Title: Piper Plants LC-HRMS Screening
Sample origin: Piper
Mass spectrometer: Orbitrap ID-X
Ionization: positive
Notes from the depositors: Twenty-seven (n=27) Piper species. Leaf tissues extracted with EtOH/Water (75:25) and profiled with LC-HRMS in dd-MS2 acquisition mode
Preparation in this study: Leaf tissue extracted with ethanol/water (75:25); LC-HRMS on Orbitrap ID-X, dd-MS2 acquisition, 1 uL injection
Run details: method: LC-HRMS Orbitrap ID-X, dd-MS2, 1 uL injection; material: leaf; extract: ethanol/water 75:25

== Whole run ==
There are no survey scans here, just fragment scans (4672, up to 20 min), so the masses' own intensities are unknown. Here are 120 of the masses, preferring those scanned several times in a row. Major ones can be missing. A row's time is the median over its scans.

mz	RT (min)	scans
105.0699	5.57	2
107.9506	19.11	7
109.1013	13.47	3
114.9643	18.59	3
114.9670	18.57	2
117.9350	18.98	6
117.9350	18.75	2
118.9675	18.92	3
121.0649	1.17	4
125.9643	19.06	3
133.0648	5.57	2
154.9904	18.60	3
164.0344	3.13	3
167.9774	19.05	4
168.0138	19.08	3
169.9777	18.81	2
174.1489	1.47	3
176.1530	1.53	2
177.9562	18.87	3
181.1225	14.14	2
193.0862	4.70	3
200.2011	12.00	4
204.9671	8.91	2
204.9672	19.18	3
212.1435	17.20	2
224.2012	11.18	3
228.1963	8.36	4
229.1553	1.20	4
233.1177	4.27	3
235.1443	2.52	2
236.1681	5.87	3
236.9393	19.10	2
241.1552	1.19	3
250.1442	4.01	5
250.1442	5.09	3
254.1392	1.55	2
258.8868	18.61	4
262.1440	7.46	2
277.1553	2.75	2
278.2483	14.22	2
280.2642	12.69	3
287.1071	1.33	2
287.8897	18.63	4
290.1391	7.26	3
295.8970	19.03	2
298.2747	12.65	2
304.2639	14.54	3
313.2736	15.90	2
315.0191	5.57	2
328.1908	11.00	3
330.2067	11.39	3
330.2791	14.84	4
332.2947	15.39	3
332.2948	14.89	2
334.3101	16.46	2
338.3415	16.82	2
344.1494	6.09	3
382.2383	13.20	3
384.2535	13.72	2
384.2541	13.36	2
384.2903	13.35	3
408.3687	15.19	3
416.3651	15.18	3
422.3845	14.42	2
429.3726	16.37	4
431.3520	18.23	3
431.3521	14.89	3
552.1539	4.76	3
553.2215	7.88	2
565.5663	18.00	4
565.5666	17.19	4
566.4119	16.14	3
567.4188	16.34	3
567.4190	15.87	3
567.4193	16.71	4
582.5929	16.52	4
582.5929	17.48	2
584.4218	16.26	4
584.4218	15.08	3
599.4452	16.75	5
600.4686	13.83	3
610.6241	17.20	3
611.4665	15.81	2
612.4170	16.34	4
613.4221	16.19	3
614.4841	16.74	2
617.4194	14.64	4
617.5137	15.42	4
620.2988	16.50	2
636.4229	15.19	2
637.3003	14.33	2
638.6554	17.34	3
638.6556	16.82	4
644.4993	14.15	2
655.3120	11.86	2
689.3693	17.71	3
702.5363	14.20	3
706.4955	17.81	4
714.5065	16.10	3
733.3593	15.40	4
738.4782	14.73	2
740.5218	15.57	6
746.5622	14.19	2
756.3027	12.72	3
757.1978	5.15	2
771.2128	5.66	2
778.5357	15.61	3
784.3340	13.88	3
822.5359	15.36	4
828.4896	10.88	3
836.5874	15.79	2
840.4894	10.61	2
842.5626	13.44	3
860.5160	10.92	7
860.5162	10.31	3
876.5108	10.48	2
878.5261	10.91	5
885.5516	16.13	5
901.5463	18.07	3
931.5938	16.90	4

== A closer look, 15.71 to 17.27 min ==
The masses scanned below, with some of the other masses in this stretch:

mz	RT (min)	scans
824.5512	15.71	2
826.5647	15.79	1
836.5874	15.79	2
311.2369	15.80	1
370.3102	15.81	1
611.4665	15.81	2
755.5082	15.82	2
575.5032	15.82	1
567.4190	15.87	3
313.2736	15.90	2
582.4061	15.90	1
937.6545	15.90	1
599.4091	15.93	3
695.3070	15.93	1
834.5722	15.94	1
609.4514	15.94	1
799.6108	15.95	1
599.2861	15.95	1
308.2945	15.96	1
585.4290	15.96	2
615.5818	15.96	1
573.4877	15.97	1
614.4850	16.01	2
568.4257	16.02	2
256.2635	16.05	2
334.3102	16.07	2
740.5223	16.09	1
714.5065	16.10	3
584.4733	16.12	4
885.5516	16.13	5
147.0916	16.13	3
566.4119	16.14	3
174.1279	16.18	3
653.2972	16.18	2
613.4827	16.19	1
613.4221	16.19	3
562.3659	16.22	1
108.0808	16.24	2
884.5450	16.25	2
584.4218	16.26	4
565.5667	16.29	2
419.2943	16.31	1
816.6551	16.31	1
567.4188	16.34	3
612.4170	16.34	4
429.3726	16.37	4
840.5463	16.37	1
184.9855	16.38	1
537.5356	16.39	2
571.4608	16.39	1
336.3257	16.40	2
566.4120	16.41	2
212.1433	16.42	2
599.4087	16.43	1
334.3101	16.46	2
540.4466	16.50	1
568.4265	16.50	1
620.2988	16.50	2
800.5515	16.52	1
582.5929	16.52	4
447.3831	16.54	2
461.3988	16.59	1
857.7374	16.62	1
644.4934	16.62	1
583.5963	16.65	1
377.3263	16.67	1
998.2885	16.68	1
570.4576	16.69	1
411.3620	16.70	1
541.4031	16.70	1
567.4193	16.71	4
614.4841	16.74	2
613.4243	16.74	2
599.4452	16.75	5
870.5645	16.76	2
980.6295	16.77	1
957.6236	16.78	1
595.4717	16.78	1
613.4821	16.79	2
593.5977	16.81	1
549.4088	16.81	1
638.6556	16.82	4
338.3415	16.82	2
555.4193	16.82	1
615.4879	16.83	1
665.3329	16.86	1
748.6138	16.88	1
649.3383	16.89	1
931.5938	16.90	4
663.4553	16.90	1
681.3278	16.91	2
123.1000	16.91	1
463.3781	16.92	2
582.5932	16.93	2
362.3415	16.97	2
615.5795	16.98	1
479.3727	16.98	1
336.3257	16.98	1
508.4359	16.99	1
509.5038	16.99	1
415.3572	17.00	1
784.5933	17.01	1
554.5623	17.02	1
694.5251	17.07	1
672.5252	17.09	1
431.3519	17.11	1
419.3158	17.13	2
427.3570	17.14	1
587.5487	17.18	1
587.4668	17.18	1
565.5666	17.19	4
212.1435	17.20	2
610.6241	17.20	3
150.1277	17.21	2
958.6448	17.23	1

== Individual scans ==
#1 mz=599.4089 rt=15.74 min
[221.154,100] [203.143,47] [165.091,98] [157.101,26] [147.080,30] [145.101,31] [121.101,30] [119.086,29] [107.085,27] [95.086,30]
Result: Ion formula probably C40H55O4+.
Peaks: 221.154 C14H21O2+; 203.143 C14H19O+; 165.091 C10H13O2+; 157.101 C12H13+; 147.080 C10H11O+; 145.101 C11H13+; 121.101 C9H13+; 119.086 C9H11+; 107.085 C8H11+; 95.086 C7H11+

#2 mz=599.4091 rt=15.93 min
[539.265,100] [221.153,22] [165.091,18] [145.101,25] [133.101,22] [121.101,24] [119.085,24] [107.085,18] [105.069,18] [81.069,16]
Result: Ion formula C40H55O4+; adduct and structure open.
Peaks: 221.153 C14H21O2+; 165.091 C10H13O2+; 145.101 C11H13+; 133.101 C10H13+; 121.101 C9H13+; 119.085 C9H11+; 107.085 C8H11+; 105.069 C8H9+; 81.069 C6H9+

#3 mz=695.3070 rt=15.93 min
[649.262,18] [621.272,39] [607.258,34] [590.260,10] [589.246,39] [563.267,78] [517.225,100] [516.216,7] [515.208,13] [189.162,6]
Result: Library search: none. Tentative formulas, best first: C38H48N4NaO3S2+, score 0.13.

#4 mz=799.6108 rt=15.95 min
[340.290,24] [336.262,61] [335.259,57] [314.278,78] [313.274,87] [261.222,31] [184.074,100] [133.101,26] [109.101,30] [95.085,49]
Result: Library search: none. No formula scored well. Fragments with one fitting formula: 133.101 C10H13+, 109.101 C8H13+, 95.085 C7H11+.

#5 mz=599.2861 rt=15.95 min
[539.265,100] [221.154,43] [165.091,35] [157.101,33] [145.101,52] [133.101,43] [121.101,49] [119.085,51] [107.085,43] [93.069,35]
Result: Ion formula probably C33H43O10+.
Peaks: 539.265 C31H39O8+ (C2H4O2 lost); 221.154 C14H21O2+; 165.091 C10H13O2+; 157.101 C12H13+; 145.101 C11H13+; 133.101 C10H13+; 121.101 C9H13+; 119.085 C9H11+; 107.085 C8H11+; 93.069 C7H9+

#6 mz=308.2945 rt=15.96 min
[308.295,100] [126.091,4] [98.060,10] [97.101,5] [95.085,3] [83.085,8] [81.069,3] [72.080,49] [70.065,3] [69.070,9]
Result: A weak lead: FA 16:1 amide of pyrrolidine, C20H37NO, [M+H]+.
Peaks: 308.295 precursor; 126.091 C7H12NO+; 98.060 C5H8NO+; 97.101 C7H13+; 95.085 C7H11+; 83.085 C6H11+; 81.069 C6H9+; 72.080 C4H10N+; 70.065 C4H8N+; 69.070 C5H9+

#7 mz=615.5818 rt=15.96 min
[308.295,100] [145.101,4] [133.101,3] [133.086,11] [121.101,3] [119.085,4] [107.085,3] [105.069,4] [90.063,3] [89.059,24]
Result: Appears at about the same time as scan 6, and the two masses fit one molecule, C20H37NO, as [M+H]+ there and [2M+H]+ here. A weak lead: FA 16:1 amide of pyrrolidine, C20H37NO, [2M+H]+. Another ion of the same compound would help confirm this.
Peaks: 308.295 C20H38NO+

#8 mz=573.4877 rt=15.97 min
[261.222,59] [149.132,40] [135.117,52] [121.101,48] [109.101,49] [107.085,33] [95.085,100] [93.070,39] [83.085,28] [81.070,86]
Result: Ion formula probably C37H65O4+.
Peaks: 261.222 C18H29O+; 149.132 C11H17+; 135.117 C10H15+; 121.101 C9H13+; 109.101 C8H13+; 107.085 C8H11+; 95.085 C7H11+; 93.070 C7H9+; 83.085 C6H11+; 81.070 C6H9+

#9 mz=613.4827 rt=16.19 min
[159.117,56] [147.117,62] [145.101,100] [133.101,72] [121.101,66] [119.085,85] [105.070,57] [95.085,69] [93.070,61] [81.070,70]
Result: Likely formula C39H64O5 ([M+H]+, ion C39H65O5+). A better scan would help confirm this.
Peaks: 159.117 C12H15+; 147.117 C11H15+; 145.101 C11H13+; 133.101 C10H13+; 121.101 C9H13+; 119.085 C9H11+; 105.070 C8H9+; 95.085 C7H11+; 93.070 C7H9+; 81.070 C6H9+

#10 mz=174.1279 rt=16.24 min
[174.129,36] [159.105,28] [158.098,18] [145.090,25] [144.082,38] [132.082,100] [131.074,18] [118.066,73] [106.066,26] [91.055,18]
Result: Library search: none. No formula scored well. Precursor loses C3H6 to 132.082, C4H8 to 118.066, C5H8 to 106.066. Fragments with one fitting formula: 91.055 C7H7+. Often a marker: 91.055 (benzyl or tropylium); isomers are possible.

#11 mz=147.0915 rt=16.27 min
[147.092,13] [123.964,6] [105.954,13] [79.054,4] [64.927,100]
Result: Ion formula probably C9H11N2+. This spectrum alone may not be enough to confirm it. Some main peaks are unassigned, so the spectrum may be mixed.

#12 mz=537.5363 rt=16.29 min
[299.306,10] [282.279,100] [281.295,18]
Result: [M+H]+ of C34H68N2O2; probably N-[2-(hexadecanoylamino)ethyl]hexadecanamide, CCCCCCCCCCCCCCCC(=O)NCCNC(=O)CCCCCCCCCCCCCCC or a near isomer.
Peaks: 299.306 C18H39N2O+; 282.279 C18H36NO+; 281.295 C18H37N2+

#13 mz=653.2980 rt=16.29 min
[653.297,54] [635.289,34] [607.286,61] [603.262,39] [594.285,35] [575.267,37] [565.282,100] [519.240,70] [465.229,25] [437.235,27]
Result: Ion formula probably C37H41N4O7+.

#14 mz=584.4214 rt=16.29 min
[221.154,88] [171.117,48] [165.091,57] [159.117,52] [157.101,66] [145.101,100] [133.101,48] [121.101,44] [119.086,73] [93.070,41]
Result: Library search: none. No formula scored well. Fragments with one fitting formula: 171.117 C13H15+, 165.091 C10H13O2+, 159.117 C12H15+, 157.101 C12H13+, 145.101 C11H13+, 133.101 C10H13+, 121.101 C9H13+, 119.086 C9H11+, 93.070 C7H9+.

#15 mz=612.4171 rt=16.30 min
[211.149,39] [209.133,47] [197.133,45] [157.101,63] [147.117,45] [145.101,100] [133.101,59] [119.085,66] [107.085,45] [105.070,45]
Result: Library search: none. Tentative formulas, best first: C39H54N3O3+, score 0.24. Fragments with one fitting formula: 157.101 C12H13+, 147.117 C11H15+, 145.101 C11H13+, 133.101 C10H13+, 119.085 C9H11+, 107.085 C8H11+, 105.070 C8H9+.

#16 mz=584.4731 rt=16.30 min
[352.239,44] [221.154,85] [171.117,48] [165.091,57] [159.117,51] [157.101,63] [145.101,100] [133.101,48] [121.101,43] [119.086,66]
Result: Likely formula C30H62O9 ([M+NH4]+, ion C30H66NO9+). A better scan would help confirm this.
Peaks: 221.154 C14H21O2+; 171.117 C13H15+; 165.091 C10H13O2+; 159.117 C12H15+; 157.101 C12H13+; 145.101 C11H13+; 133.101 C10H13+; 121.101 C9H13+; 119.086 C9H11+
Candidates for C30H62O9 [M+NH4]+, with the chance of each: CCCCCCCCCCCCCCOCCOCCOCCOCCOCCOCCOCCOCCO: 0.46; CCCCCCCCCCCCOCC(C)OCC(C)OCCOCCOCCOCCOCCOCCO: 0.05; none of these: 0.49

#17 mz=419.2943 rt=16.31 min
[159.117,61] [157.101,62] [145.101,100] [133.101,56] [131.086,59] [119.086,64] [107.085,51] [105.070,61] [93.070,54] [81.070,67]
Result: Ion formula probably C29H39O2+.
Peaks: 159.117 C12H15+; 157.101 C12H13+; 145.101 C11H13+; 133.101 C10H13+; 131.086 C10H11+; 119.086 C9H11+; 107.085 C8H11+; 105.070 C8H9+; 93.070 C7H9+; 81.070 C6H9+

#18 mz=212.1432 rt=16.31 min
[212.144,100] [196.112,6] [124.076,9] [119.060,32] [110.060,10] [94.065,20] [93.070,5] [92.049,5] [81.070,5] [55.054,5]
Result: Ion formula probably C15H18N+.
Peaks: 212.144 precursor; 196.112 C14H14N+ (CH4 lost); 94.065 C6H8N+; 93.070 C7H9+; 92.049 C6H6N+; 81.070 C6H9+; 55.054 C4H7+

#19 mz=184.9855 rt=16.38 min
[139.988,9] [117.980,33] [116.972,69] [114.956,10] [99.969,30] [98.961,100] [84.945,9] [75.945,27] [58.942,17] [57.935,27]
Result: Reads as inorganic or metal-containing ion.

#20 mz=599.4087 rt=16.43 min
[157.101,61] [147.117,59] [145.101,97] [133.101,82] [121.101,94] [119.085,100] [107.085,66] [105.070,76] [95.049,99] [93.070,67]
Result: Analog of Astaxanthin (CC(C=CC=C(C)C=CC1C(C)C(=O)C(=O)CC1(C)C)=CC=CC=C(C)C=CC=C(C)C=CC1C(C)C(=O)C(=O)CC1(C)C); mass difference +2.0157, +H2. Likely C40H54O4, observed as [M+H]+. Likely change: two more hydrogens (a reduced form). The formula is firmer than the structure.
Peaks: 157.101 C12H13+; 147.117 C11H15+; 145.101 C11H13+; 133.101 C10H13+; 121.101 C9H13+; 119.085 C9H11+; 107.085 C8H11+; 105.070 C8H9+; 95.049 C6H7O+; 93.070 C7H9+

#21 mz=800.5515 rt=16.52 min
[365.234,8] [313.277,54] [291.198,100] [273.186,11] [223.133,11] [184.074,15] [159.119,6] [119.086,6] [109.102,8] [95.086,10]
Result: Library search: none. No formula scored well. Fragments with one fitting formula: 119.086 C9H11+, 95.086 C7H11+.

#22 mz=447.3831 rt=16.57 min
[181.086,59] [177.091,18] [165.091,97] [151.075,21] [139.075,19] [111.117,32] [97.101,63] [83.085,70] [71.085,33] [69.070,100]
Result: Likely formula C29H50O3 ([M+H]+, ion C29H51O3+).
Peaks: 181.086 C10H13O3+; 177.091 C11H13O2+; 165.091 C10H13O2+; 151.075 C9H11O2+; 139.075 C8H11O2+; 111.117 C8H15+; 97.101 C7H13+; 83.085 C6H11+; 71.085 C5H11+; 69.070 C5H9+
Candidates for C29H50O3 [M+H]+, with the chance of each: Tocopherylquinone, CC1=C(C)C(=O)C(CCC(C)(O)CCCC(C)CCCC(C)CCCC(C)C)=C(C)C1=O: 0.28; Cc1c(O)c(C)c2c(c1CO)OC(C)(CCCC(C)CCCC(C)CCCC(C)C)CC2: 0.13; CC1=C(C)C2(O)OC(C)(CCCC(C)CCCC(C)CCCC(C)C)CCC2=C(C)C1=O: 0.08; Cc1c(C)c2c(c(C)c1OO)CCC(C)(CCCC(C)CCCC(C)CCCC(C)C)O2: 0.07; CC1=C(C)C2=C(CCC(C)(CCCC(C)CCCC(C)CCCC(C)C)O2)C(C)(O)C1=O: 0.07; none of these: 0.37

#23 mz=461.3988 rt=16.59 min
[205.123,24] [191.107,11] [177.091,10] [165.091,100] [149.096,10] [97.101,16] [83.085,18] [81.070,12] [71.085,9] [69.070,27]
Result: Likely formula C30H52O3 ([M+H]+, ion C30H53O3+).
Peaks: 205.123 C13H17O2+; 191.107 C12H15O2+; 177.091 C11H13O2+; 165.091 C10H13O2+; 149.096 C10H13O+; 97.101 C7H13+; 83.085 C6H11+; 81.070 C6H9+; 71.085 C5H11+; 69.070 C5H9+
Candidates for C30H52O3 [M+H]+, with the chance of each: Cc1c(C)c2c(c(C)c1OCO)CCC(C)(CCCC(C)CCCC(C)CCCC(C)C)O2: 0.08; Cc1c(C)c2c(c(C)c1O)CC(CO)C(C)(CCCC(C)CCCC(C)CCCC(C)C)O2: 0.05; COC1Cc2c(C)c(O)c(C)c(C)c2OC1(C)CCCC(C)CCCC(C)CCCC(C)C: 0.03; none of these: 0.84

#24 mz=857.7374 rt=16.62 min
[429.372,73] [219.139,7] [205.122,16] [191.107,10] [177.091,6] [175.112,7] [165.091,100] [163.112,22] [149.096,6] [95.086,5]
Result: Ion formula probably C58H97O4+. Another ion of the same compound would help confirm this.
Peaks: 429.372 C29H49O2+; 205.122 C13H17O2+; 191.107 C12H15O2+; 177.091 C11H13O2+; 175.112 C12H15O+; 165.091 C10H13O2+; 163.112 C11H15O+; 149.096 C10H13O+; 95.086 C7H11+

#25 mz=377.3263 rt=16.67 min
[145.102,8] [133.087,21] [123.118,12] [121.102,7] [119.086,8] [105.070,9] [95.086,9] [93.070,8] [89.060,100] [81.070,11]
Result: Likely formula C21H44O5 ([M+H]+, ion C21H45O5+).
Peaks: 123.118 C9H15+; 121.102 C9H13+; 119.086 C9H11+; 105.070 C8H9+; 95.086 C7H11+; 93.070 C7H9+; 81.070 C6H9+
Candidates for C21H44O5 [M+H]+, with the chance of each: 2-[2-[2-(2-tridecoxyethoxy)ethoxy]ethoxy]ethanol, CCCCCCCCCCCCCOCCOCCOCCOCCO: 0.10; none of these: 0.90

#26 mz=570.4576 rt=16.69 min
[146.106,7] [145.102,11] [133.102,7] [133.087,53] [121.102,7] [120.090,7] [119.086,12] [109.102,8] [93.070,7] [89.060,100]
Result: Likely formula C29H60O9 ([M+NH4]+, ion C29H64NO9+). A better scan would help confirm this.
Peaks: 133.102 C10H13+; 133.087 C6H13O3+; 121.102 C9H13+; 119.086 C9H11+; 109.102 C8H13+; 93.070 C7H9+; 89.060 C4H9O2+
Candidates for C29H60O9 [M+NH4]+, with the chance of each: CCCCCCCCCCCC(C)OCCOCCOCCOCCOCCOCCOCCOCCO: 0.21; CCCCCCCCCCCCCOCCOCCOCCOCCOCCOCCOCCOCCO: 0.11; CCCCCCCCCCC(CC)OCCOCCOCCOCCOCCOCCOCCOCCO (in silico): 0.03; CCCCCCC(CCCCCC)OCCOCCOCCOCCOCCOCCOCCOCCO (in silico): 0.03; none of these: 0.62

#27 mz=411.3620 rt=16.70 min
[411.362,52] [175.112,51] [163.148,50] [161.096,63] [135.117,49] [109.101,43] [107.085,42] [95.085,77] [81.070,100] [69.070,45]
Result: Likely formula C29H46O ([M+H]+, ion C29H47O+). Likely class: Steroids and steroid derivatives.
Peaks: 411.362 precursor; 175.112 C12H15O+; 163.148 C12H19+; 161.096 C11H13O+; 135.117 C10H15+; 109.101 C8H13+; 107.085 C8H11+; 95.085 C7H11+; 81.070 C6H9+; 69.070 C5H9+
Candidates for C29H46O [M+H]+, with the chance of each: Stigmasta-4,6-dien-3-one, CCC(CCC(C)C1CCC2C3C=CC4=CC(=O)CCC4(C)C3CCC12C)C(C)C: 0.28; Stigmasta-3,5-dien-7-one, CCC(CCC(C)C1CCC2C3C(=O)C=C4C=CCCC4(C)C3CCC12C)C(C)C: 0.08; 2,4-Methylene cholesterol, C=C1CC2(C)C(=CCC3C2CCC2(C)C(C(C)CCCC(C)C)CCC32)C(=C)C1O: 0.03; none of these: 0.61

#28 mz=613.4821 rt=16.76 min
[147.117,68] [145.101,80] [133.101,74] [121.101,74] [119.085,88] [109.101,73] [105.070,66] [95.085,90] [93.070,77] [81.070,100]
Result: Ion formula probably C39H65O5+.
Peaks: 147.117 C11H15+; 145.101 C11H13+; 133.101 C10H13+; 121.101 C9H13+; 119.085 C9H11+; 109.101 C8H13+; 105.070 C8H9+; 95.085 C7H11+; 93.070 C7H9+; 81.070 C6H9+

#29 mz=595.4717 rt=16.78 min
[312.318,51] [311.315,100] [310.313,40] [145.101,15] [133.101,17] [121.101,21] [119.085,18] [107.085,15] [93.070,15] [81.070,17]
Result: Ion formula probably C39H63O4+. Another ion of the same compound would help confirm this. Some main peaks are unassigned, so the spectrum may be mixed.

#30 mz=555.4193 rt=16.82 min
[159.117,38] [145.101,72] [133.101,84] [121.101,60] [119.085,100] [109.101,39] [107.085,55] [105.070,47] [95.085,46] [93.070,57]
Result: Likely formula C39H54O2 ([M+H]+, ion C39H55O2+).
Peaks: 159.117 C12H15+; 145.101 C11H13+; 133.101 C10H13+; 121.101 C9H13+; 119.085 C9H11+; 109.101 C8H13+; 107.085 C8H11+; 105.070 C8H9+; 95.085 C7H11+; 93.070 C7H9+

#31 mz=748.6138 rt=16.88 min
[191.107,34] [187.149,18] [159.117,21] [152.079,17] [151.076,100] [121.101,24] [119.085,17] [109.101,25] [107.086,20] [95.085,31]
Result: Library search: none. No formula scored well. Fragments with one fitting formula: 159.117 C12H15+, 151.076 C9H11O2+, 121.101 C9H13+, 119.085 C9H11+, 109.101 C8H13+, 107.086 C8H11+, 95.085 C7H11+.

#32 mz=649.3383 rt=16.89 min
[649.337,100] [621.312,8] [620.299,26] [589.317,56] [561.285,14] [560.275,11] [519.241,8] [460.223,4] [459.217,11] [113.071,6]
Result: Ion formula probably C39H45N4O5+.
Peaks: 649.337 precursor; 620.299 C37H40N4O5+•; 589.317 C37H41N4O3+ (C2H4O2 lost); 561.285 C35H37N4O3+ (C4H8O2 lost); 560.275 C35H36N4O3+•; 519.241 C37H31N2O+; 113.071 C5H9N2O+

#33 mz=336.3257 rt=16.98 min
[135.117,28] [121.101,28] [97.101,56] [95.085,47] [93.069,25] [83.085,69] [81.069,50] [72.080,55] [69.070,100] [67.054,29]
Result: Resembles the [M+H]+ spectrum of FA 18:1 amide (m/z 282.2791); the precursor differs by +C4H6. Ion C22H42NO+, neutral C22H41NO. Treat the relationship as a lead only.
Peaks: 135.117 C10H15+; 121.101 C9H13+; 97.101 C7H13+; 95.085 C7H11+; 93.069 C7H9+; 83.085 C6H11+; 81.069 C6H9+; 72.080 C4H10N+; 69.070 C5H9+; 67.054 C5H7+

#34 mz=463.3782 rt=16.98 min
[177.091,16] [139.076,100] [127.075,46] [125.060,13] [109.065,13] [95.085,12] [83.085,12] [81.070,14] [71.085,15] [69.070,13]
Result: Likely formula C29H50O4 ([M+H]+, ion C29H51O4+).
Peaks: 177.091 C11H13O2+; 139.076 C8H11O2+; 127.075 C7H11O2+; 125.060 C7H9O2+; 109.065 C7H9O+; 95.085 C7H11+; 83.085 C6H11+; 81.070 C6H9+; 71.085 C5H11+; 69.070 C5H9+
Candidates for C29H50O4 [M+H]+, with the chance of each: Alpha-Tocospiro A, CC(=O)C1(O)C(C)=C(C)C(=O)C12CCC(C)(CCCC(C)CCCC(C)CCCC(C)C)O2: 0.15; CC(=O)C12OC(C)(CCCC(C)CCCC(C)CCCC(C)C)CCC1(O)C(=O)C(C)=C2C: 0.09; CC1=C(CCC(C)(O)CCCC(C)CCCC(C)CCCC(C)C)C(=O)C2(C)OC2(C)C1=O: 0.05; CC1=C(C)C(=O)C2(C)OC(C)(CCCC(C)CCCC(C)CCCC(C)C)CCC2(O)C1=O: 0.04; CC1=C(C)C(=O)C2(CCC(C)(O)CCCC(C)CCCC(C)CCCC(C)C)OC2(C)C1=O: 0.04; none of these: 0.63

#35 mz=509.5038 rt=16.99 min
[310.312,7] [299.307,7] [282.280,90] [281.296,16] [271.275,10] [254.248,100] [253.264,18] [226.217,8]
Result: Likely formula C32H64N2O2 ([M+H]+, ion C32H65N2O2+). Likely class: Fatty Acyls.
Peaks: 254.248 C16H32NO+; 253.264 C16H33N2+; 226.217 C14H28NO+
Candidates for C32H64N2O2 [M+H]+, with the chance of each: N-[2-(tetradecanoylamino)ethyl]hexadecanamide, CCCCCCCCCCCCCCCC(=O)NCCNC(=O)CCCCCCCCCCCCC: 0.50; none of these: 0.50

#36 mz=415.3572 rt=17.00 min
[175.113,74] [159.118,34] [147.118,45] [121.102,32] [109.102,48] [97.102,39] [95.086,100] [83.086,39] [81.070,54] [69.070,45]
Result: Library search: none. No formula scored well. Fragments with one fitting formula: 97.102 C7H13+, 95.086 C7H11+, 83.086 C6H11+, 81.070 C6H9+, 69.070 C5H9+.

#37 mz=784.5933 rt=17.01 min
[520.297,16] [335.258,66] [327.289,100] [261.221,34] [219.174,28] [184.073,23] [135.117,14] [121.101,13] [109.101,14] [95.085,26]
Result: Lipid: MGDG 17:0_18:3 (C44H78O10, [M+NH4]+).
Peaks: 335.258 C21H35O3+; 327.289 C20H39O3+; 261.221 C18H29O+; 219.174 C15H23O+; 135.117 C10H15+; 121.101 C9H13+; 109.101 C8H13+; 95.085 C7H11+

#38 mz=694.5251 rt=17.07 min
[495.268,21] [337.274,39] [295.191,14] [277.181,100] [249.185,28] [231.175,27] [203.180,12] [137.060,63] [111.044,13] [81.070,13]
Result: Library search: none. No formula scored well. Fragments with one fitting formula: 137.060 C8H9O2+, 111.044 C6H7O2+, 81.070 C6H9+.

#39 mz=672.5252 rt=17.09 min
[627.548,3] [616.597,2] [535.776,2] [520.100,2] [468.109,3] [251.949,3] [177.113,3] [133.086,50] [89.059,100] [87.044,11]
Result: Likely formula C34H70O11 ([M+NH4]+, ion C34H74NO11+).
Peaks: 133.086 C6H13O3+; 89.059 C4H9O2+; 87.044 C4H7O2+
Candidates for C34H70O11 [M+NH4]+, with the chance of each: CCCCCCCCCCCCCCOCCOCCOCCOCCOCCOCCOCCOCCOCCOCCO: 0.28; CCCCCCCCCCCCC(C)OCCOCCOCCOCCOCCOCCOCCOCCOCCOCCO (in silico): 0.05; none of these: 0.67

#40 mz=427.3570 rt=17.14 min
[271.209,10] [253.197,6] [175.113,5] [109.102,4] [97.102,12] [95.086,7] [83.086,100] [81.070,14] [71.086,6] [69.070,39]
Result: Likely formula C29H46O2 ([M+H]+, ion C29H47O2+).
Peaks: 109.102 C8H13+; 97.102 C7H13+; 95.086 C7H11+; 83.086 C6H11+; 81.070 C6H9+; 71.086 C5H11+; 69.070 C5H9+
Candidates for C29H46O2 [M+H]+, with the chance of each: 6-Hydroxystigmasta-4,22-dien-3-one, CCC(C=CC(C)C1CCC2C3CC(O)C4=CC(=O)CCC4(C)C3CCC12C)C(C)C: 0.10; 7-Oxostigmasterol, CCC(C=CC(C)C1CCC2C3C(=O)C=C4CC(O)CCC4(C)C3CCC12C)C(C)C: 0.10; CCC(C=CC(C)C1CCC2C3CC(=O)C4CC5OC5CC4(C)C3CCC12C)C(C)C: 0.07; CCC(C=CC(C)C1CCC2C3CC=C4CC(O)CC(=O)C4(C)C3CCC12C)C(C)C: 0.04; none of these: 0.69

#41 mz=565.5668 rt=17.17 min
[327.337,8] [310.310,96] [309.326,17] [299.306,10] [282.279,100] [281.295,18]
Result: [M+H]+ of C36H72N2O2; probably N-[2-(hexadecanoylamino)ethyl]octadecanamide, CCCCCCCCCCCCCCCCCC(=O)NCCNC(=O)CCCCCCCCCCCCCCC or a near isomer.
Peaks: 327.337 C20H43N2O+; 310.310 C20H40NO+; 309.326 C20H41N2+; 299.306 C18H39N2O+; 282.279 C18H36NO+; 281.295 C18H37N2+

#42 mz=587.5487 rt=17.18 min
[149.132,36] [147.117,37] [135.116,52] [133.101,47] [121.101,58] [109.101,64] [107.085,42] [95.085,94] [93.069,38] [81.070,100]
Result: Comes out with scan 41, and the two masses fit one molecule, C36H72N2O2, as [M+H]+ there and [M+Na]+ here. Going by this scan only: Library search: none. No formula scored well. Fragments with one fitting formula: 149.132 C11H17+, 147.117 C11H15+, 135.116 C10H15+, 133.101 C10H13+, 121.101 C9H13+, 109.101 C8H13+, 107.085 C8H11+, 95.085 C7H11+, 93.069 C7H9+, 81.070 C6H9+.

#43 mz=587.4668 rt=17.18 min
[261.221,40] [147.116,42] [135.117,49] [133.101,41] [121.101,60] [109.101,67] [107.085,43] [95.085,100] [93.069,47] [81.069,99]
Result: Likely formula C37H62O5 ([M+H]+, ion C37H63O5+). Likely class: Glycerolipids.
Peaks: 261.221 C18H29O+; 147.116 C11H15+; 135.117 C10H15+; 133.101 C10H13+; 121.101 C9H13+; 109.101 C8H13+; 107.085 C8H11+; 95.085 C7H11+; 93.069 C7H9+; 81.069 C6H9+

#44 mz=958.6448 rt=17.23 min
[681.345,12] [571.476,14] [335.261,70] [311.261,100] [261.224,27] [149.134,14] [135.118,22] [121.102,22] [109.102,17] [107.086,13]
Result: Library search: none. No formula scored well. Fragments with one fitting formula: 107.086 C8H11+.

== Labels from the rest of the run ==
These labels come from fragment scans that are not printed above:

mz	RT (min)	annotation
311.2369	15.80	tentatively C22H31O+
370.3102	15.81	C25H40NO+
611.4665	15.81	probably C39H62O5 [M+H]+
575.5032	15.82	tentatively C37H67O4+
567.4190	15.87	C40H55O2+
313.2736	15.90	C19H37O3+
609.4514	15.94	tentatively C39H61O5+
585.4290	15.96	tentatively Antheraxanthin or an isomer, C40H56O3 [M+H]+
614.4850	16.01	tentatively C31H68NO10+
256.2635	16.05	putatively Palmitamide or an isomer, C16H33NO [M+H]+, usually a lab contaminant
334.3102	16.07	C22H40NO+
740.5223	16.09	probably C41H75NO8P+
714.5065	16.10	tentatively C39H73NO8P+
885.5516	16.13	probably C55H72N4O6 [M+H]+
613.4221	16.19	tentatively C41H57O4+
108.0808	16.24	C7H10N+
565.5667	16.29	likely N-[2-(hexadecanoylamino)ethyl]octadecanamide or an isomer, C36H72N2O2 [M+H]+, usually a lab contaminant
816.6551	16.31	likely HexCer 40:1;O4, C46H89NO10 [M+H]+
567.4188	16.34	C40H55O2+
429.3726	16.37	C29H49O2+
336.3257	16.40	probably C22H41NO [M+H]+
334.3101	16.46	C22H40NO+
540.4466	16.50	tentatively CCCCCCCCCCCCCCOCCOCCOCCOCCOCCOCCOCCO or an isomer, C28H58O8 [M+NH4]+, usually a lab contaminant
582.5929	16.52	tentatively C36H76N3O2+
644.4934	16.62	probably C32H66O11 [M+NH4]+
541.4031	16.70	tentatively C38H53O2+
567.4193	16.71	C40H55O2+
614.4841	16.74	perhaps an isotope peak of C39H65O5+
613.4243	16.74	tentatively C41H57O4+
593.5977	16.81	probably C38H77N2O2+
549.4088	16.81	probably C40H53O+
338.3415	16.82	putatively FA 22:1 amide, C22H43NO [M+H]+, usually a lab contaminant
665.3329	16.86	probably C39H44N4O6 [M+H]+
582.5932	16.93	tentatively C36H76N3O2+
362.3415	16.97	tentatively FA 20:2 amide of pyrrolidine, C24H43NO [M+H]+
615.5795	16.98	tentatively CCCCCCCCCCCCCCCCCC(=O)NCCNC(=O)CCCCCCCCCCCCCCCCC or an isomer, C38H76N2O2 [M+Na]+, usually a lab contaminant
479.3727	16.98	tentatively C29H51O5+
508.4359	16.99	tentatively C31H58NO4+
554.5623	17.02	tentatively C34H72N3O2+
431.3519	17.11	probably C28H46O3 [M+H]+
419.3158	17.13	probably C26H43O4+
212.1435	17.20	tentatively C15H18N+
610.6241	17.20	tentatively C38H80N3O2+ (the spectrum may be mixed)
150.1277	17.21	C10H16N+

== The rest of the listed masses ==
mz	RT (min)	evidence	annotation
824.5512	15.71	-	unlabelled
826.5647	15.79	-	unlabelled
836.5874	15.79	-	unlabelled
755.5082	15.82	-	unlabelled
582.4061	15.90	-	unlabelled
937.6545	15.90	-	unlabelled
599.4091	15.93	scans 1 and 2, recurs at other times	tentatively C40H55O4+ (perhaps background, or a peak's tail)
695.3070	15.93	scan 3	unlabelled
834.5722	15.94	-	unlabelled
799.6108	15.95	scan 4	unlabelled
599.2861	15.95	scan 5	tentatively C33H43O10+
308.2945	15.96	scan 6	tentatively FA 16:1 amide of pyrrolidine, C20H37NO [M+H]+
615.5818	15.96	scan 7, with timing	probably [2M+H]+ of the molecule that gives 308.2945 (tentatively FA 16:1 amide of pyrrolidine)
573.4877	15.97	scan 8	tentatively C37H65O4+
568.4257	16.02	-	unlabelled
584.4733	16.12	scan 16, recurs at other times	probably C30H62O9 [M+NH4]+ (perhaps background, or a peak's tail)
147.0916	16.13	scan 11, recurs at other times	tentatively C9H11N2+ (the spectrum may be mixed) (perhaps background, or a peak's tail)
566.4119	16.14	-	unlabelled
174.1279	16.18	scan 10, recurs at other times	unlabelled (perhaps background, or a peak's tail)
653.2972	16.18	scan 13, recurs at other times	tentatively C37H41N4O7+ (perhaps background, or a peak's tail)
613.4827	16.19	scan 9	probably C39H64O5 [M+H]+
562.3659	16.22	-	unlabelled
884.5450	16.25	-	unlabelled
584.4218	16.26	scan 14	unlabelled
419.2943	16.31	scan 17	tentatively C29H39O2+
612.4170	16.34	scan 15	unlabelled
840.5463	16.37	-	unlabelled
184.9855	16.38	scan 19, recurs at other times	probably an inorganic or metal-containing ion (perhaps background, or a peak's tail)
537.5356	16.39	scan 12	likely N-[2-(hexadecanoylamino)ethyl]hexadecanamide or an isomer, C34H68N2O2 [M+H]+, usually a lab contaminant
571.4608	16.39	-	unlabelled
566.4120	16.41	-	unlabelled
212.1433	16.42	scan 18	tentatively C15H18N+
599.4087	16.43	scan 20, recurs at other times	probably C40H54O4 [M+H]+ (perhaps background, or a peak's tail)
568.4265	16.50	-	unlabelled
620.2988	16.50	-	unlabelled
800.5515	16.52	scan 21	unlabelled
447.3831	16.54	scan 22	probably C29H50O3 [M+H]+
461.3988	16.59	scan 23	probably C30H52O3 [M+H]+
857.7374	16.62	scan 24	tentatively C58H97O4+
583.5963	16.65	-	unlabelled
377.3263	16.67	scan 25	probably C21H44O5 [M+H]+
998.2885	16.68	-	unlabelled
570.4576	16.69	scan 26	probably C29H60O9 [M+NH4]+
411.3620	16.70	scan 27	probably C29H46O [M+H]+
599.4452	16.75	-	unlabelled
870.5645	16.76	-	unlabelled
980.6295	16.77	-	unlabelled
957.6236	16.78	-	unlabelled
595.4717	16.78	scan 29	tentatively C39H63O4+ (the spectrum may be mixed)
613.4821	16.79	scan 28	tentatively C39H65O5+
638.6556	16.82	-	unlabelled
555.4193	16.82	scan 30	probably C39H54O2 [M+H]+
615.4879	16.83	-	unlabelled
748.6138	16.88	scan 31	unlabelled
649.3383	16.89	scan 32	tentatively C39H45N4O5+
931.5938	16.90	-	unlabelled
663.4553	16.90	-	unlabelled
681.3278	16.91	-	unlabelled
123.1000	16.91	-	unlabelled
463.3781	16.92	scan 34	probably C29H50O4 [M+H]+
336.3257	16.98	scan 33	probably C22H41NO [M+H]+
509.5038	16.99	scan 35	probably C32H64N2O2 [M+H]+
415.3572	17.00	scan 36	unlabelled
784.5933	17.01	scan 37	MGDG 17:0_18:3, C44H78O10 [M+NH4]+
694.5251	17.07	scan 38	unlabelled
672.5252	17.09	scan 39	probably C34H70O11 [M+NH4]+
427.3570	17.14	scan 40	probably C29H46O2 [M+H]+
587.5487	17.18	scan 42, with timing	probably [M+Na]+ of the molecule that gives 565.5666 (likely N-[2-(hexadecanoylamino)ethyl]octadecanamide or an isomer), usually a lab contaminant
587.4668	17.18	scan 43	probably C37H62O5 [M+H]+
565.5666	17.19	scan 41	likely N-[2-(hexadecanoylamino)ethyl]octadecanamide or an isomer, C36H72N2O2 [M+H]+, usually a lab contaminant
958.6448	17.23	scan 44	unlabelled

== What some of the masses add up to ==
- At 15.96 min, 2 masses probably come from one molecule, tentatively FA 16:1 amide of pyrrolidine (C20H37NO): 308.2945 [M+H]+ and 615.5818 [2M+H]+.
- At 17.19 min, 2 masses probably come from one molecule, likely N-[2-(hexadecanoylamino)ethyl]octadecanamide or an isomer (C36H72N2O2), usually a lab contaminant: 565.5666 [M+H]+ and 587.5487 [M+Na]+.